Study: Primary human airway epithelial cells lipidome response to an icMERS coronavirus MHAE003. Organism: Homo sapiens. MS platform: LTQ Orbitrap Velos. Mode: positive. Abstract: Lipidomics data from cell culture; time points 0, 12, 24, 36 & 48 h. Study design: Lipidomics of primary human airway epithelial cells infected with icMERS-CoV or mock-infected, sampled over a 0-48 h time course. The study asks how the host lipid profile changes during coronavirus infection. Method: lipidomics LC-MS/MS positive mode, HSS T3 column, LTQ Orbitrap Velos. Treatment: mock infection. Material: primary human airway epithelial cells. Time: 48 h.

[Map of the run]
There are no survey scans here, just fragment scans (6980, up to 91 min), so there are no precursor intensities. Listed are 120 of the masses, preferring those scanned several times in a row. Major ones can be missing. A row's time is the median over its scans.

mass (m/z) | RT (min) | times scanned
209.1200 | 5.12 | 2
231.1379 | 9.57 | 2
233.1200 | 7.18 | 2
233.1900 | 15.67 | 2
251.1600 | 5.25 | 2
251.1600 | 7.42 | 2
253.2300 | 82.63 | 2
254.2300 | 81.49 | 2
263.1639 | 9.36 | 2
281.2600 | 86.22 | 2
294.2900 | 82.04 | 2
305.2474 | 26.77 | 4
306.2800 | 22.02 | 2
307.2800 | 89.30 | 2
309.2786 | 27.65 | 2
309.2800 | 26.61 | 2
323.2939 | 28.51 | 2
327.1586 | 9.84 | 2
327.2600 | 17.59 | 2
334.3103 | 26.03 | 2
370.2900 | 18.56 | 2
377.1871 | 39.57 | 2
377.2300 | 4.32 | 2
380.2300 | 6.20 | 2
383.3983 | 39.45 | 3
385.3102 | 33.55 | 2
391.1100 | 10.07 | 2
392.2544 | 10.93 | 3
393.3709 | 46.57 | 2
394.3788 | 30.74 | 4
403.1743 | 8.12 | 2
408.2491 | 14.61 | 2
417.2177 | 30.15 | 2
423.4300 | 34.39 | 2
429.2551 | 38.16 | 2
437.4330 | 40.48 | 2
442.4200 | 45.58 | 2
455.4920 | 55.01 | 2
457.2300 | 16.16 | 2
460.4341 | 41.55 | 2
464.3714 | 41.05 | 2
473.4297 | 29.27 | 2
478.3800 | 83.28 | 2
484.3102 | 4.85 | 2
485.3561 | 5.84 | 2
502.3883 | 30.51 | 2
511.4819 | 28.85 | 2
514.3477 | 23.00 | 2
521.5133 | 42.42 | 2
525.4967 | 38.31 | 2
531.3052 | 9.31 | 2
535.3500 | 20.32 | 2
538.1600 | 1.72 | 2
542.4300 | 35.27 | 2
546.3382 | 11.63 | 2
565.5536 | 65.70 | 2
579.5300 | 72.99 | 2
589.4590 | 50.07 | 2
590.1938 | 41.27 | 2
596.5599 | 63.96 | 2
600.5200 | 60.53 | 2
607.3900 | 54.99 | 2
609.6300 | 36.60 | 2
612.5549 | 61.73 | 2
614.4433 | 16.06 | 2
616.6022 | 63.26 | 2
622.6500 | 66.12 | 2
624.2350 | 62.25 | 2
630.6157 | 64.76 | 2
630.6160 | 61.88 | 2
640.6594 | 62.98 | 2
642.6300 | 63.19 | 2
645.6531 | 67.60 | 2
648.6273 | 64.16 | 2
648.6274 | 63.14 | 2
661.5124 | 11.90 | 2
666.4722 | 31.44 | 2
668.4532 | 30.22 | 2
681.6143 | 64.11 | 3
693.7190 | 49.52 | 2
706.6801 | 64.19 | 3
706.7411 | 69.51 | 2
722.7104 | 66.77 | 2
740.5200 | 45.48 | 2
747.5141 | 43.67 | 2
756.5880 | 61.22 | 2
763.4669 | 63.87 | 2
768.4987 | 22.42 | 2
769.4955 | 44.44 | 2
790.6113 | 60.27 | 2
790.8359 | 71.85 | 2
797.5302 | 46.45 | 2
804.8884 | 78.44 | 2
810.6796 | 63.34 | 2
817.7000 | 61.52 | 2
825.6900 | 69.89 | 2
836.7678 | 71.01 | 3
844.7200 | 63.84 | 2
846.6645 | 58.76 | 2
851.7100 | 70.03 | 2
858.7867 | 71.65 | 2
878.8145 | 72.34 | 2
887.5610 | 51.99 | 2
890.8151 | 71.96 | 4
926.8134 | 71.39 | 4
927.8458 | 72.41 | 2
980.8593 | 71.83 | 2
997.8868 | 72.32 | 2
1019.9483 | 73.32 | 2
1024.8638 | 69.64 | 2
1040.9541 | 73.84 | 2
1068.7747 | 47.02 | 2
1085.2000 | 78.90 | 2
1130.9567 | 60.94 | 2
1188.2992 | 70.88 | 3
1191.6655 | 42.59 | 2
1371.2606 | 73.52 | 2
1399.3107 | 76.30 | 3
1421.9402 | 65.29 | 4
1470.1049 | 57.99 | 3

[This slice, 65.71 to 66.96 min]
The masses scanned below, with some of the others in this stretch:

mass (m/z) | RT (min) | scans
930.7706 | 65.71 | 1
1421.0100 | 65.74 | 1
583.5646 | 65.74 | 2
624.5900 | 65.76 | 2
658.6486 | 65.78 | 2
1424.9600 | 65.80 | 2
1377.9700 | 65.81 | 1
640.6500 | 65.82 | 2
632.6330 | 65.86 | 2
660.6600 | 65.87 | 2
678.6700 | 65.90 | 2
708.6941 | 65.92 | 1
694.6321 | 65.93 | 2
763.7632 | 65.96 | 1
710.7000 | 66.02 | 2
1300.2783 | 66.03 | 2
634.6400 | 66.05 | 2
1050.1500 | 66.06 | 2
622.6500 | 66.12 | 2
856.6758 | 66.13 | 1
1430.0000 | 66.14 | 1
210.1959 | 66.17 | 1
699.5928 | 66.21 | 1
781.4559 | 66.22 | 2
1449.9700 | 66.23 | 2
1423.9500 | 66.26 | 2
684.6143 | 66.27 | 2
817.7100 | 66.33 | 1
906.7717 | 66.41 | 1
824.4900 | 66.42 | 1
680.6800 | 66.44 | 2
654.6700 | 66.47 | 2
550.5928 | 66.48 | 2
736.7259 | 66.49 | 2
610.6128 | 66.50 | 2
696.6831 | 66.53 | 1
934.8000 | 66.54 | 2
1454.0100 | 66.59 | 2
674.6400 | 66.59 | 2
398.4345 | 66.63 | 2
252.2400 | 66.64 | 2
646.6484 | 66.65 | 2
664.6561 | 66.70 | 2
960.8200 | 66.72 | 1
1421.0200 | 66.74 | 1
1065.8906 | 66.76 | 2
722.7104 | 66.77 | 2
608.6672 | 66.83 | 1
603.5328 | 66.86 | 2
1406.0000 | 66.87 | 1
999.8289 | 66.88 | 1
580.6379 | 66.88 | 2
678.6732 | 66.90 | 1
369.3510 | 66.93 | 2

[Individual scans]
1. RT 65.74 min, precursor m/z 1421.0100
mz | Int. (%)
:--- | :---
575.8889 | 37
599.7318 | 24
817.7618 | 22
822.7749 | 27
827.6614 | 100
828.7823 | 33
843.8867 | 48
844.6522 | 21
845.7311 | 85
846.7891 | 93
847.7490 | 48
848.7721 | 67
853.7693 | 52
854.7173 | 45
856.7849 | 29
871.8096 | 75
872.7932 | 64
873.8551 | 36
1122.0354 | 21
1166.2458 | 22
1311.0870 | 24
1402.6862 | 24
Ion formula probably C77H148NO17P2+. This ion alone may not settle the call. Much of the strong signal is not assigned to this ion.

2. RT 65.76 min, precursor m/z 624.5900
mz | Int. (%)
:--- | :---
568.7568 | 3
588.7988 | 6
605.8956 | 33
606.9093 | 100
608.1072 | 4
Ion formula probably C39H78NO4+.

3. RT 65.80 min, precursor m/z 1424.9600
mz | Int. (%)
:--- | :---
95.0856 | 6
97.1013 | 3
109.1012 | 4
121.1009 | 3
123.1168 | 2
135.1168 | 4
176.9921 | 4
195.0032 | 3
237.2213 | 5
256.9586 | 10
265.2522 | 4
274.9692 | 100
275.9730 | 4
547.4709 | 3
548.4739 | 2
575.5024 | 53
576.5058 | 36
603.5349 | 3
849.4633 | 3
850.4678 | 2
Ion formula probably C77H142NaO17P2+. The selected precursor is its M+1 isotope peak. (p = 0.70)

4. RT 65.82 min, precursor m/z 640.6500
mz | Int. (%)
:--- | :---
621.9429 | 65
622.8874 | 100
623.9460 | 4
Ion formula probably C41H84NO3+. The selected precursor is its M+2 isotope peak.

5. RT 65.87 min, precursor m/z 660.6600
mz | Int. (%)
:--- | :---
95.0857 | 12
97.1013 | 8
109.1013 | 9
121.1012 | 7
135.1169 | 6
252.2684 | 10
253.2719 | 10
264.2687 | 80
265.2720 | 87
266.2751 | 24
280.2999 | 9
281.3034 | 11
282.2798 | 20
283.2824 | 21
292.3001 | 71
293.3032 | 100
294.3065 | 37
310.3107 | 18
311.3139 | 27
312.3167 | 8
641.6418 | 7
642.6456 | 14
ceramide; Cer 44:1;O2; C44H87NO3; [M+H-H2O]+.

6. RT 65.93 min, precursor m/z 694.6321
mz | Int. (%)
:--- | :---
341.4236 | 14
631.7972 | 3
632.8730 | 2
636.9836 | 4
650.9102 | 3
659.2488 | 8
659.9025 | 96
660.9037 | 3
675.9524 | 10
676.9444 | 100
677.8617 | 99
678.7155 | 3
Ion formula probably C43H84NO5+. This scan alone may not settle the call. Much of the strong signal is not assigned to this ion.

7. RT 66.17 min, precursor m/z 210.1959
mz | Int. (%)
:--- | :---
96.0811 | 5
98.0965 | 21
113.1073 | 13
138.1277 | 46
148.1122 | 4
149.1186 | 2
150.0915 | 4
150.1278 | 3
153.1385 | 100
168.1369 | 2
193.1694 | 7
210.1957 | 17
C12H24N3+; most likely C12H23N3 as [M+H]+. No structure assigned. (p = 0.85)

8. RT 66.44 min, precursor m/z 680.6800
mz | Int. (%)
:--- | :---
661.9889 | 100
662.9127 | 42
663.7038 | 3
Ion formula probably C44H88NO3+. The selected precursor is its M+2 isotope peak.

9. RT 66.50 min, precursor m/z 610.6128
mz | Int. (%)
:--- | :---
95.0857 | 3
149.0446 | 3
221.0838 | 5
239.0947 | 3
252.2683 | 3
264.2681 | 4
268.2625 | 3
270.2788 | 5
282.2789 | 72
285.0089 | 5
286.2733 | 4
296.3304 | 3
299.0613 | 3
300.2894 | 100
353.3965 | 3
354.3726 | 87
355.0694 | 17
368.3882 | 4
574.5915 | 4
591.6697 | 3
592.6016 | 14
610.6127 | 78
[M+H]+ of Cer 39:0;O2, C39H79NO3. (p = 0.93)

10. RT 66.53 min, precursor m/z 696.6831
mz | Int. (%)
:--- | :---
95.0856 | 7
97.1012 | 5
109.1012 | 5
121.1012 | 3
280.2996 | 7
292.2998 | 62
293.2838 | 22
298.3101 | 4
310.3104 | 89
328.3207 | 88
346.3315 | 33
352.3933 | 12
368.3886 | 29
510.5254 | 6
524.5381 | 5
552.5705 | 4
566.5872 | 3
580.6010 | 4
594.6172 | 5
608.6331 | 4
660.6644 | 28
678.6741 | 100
A weak lead: Cer 44:0;O3, C44H89NO4, [M+H]+. (p = 0.61)

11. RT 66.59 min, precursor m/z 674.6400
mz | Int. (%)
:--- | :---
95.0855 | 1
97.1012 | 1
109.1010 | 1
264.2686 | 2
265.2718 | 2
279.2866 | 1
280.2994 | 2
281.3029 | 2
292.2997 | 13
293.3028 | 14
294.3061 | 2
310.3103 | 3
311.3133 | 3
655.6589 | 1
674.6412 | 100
Composition C42H85NNaO3+; not identified further. This ion alone may not settle the call.

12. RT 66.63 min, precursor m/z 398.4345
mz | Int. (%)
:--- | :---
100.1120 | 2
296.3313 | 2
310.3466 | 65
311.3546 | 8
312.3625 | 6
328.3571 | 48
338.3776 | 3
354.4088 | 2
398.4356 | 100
Composition C26H56NO+; not identified further. (p = 0.99)

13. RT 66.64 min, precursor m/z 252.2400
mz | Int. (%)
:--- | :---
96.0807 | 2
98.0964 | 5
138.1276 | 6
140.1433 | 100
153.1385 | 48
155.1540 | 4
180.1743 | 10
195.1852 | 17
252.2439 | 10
C15H30N3+; most likely C15H29N3 as [M+H]+. No structure assigned. (p = 0.76)

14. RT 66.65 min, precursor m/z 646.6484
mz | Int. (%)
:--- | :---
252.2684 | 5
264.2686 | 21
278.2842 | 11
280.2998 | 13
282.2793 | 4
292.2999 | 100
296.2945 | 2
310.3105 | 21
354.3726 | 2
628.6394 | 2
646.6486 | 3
Ion formula probably C43H84NO2+. (p = 0.73)

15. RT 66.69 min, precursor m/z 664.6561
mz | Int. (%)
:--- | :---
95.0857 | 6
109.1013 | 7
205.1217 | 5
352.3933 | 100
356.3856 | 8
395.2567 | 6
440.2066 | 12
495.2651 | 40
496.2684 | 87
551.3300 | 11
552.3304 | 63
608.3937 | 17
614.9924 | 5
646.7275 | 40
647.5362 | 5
A weak lead: Cer 43:1;O2, C43H85NO3, [M+H]+.

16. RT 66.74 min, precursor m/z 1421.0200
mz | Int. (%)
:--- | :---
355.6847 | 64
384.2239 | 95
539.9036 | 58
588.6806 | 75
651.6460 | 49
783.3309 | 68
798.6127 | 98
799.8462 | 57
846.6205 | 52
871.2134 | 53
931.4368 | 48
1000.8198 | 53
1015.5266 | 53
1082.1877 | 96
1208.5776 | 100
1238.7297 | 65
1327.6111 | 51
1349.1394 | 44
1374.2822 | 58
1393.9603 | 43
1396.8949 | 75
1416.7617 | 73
Ion formula probably C77H148NO17P2+. This ion alone may not settle the call. Much of the strong signal is not assigned to this ion.

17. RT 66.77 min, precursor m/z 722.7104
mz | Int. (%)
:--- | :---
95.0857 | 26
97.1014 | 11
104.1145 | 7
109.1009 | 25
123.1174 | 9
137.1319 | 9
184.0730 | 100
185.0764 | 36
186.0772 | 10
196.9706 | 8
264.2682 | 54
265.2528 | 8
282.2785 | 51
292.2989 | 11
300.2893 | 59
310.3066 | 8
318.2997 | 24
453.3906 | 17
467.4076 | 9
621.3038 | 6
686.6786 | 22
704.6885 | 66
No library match. Formula: undetermined. Fragments with one fitting formula: 123.1174 C9H15+, 109.1009 C8H13+, 97.1014 C7H13+, 95.0857 C7H11+.

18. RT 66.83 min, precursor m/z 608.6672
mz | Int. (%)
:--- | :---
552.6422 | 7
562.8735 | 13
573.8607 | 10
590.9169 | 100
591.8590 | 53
Ion formula probably C41H86NO+. This scan alone may not settle the call.

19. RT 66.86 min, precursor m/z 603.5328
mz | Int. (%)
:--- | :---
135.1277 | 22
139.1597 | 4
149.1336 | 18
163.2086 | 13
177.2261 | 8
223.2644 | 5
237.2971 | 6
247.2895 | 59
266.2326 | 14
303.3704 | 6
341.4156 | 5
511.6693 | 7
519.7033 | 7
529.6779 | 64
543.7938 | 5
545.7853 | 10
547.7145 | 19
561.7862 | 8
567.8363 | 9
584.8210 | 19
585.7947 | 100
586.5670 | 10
Ion formula probably C39H71O4+.

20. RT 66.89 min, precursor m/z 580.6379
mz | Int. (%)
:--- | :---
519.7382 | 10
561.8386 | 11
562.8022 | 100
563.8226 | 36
Ion formula probably C39H82NO+.

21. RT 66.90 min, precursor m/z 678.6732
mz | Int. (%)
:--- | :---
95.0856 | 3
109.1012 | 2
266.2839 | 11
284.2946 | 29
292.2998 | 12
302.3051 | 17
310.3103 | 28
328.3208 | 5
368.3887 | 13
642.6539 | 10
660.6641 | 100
A weak lead: Cer 44:1;O2, C44H87NO3, [M+H]+. (p = 0.52)

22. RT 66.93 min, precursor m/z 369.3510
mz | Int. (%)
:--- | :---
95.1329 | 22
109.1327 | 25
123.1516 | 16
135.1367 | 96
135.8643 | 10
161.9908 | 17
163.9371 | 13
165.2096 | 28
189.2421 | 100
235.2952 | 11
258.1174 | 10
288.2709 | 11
Composition C27H45+; not identified further. This scan alone may not settle the call. Much of the strong signal is not assigned to this ion.

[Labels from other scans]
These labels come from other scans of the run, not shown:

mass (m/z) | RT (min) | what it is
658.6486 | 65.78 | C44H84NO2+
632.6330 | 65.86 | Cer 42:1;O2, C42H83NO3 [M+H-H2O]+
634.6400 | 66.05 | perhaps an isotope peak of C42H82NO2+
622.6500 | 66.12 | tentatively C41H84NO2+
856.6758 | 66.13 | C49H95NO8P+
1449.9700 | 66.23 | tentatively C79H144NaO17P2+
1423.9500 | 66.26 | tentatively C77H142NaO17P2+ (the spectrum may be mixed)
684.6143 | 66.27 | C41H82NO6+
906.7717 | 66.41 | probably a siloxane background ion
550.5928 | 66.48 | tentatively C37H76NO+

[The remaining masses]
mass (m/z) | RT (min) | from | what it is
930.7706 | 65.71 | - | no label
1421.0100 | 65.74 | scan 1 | tentatively C77H148NO17P2+ (the spectrum may be mixed)
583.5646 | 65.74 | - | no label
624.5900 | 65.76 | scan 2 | tentatively C39H78NO4+
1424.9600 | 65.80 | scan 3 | perhaps an isotope peak of C77H142NaO17P2+
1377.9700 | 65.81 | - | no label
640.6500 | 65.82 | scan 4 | perhaps an isotope peak of C41H84NO3+
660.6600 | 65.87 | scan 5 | Cer 44:1;O2, C44H87NO3 [M+H-H2O]+
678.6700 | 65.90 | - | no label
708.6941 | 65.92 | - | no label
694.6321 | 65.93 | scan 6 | tentatively C43H84NO5+ (the spectrum may be mixed)
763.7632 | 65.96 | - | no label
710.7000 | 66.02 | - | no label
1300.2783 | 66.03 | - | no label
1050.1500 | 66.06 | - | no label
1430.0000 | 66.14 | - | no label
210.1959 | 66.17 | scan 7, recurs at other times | probably C12H23N3 [M+H]+ (perhaps background, or a peak's tail)
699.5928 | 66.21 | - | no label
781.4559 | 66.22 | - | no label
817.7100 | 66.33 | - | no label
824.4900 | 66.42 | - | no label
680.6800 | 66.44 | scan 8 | perhaps an isotope peak of C44H88NO3+
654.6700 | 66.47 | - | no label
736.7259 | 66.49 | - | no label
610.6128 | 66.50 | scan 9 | Cer 39:0;O2, C39H79NO3 [M+H]+
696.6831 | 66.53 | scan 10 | tentatively Cer 44:0;O3, C44H89NO4 [M+H]+
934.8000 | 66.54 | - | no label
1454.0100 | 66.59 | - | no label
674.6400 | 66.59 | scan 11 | probably C42H85NNaO3+
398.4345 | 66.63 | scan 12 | C26H56NO+
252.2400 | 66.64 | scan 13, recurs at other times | probably C15H29N3 [M+H]+ (perhaps background, or a peak's tail)
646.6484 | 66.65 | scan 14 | tentatively C43H84NO2+
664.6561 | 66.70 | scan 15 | tentatively Cer 43:1;O2, C43H85NO3 [M+H]+
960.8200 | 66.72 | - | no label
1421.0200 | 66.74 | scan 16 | tentatively C77H148NO17P2+ (the spectrum may be mixed)
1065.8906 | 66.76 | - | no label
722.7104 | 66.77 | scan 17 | no label
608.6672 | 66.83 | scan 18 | tentatively C41H86NO+
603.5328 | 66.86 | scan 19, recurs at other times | tentatively C39H71O4+ (perhaps background, or a peak's tail)
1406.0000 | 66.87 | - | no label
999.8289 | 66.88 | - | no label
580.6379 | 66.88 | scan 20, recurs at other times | tentatively C39H82NO+ (perhaps background, or a peak's tail)
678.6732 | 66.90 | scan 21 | tentatively Cer 44:1;O2, C44H87NO3 [M+H]+
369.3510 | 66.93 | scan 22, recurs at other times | probably C27H45+ (the spectrum may be mixed) (perhaps background, or a peak's tail)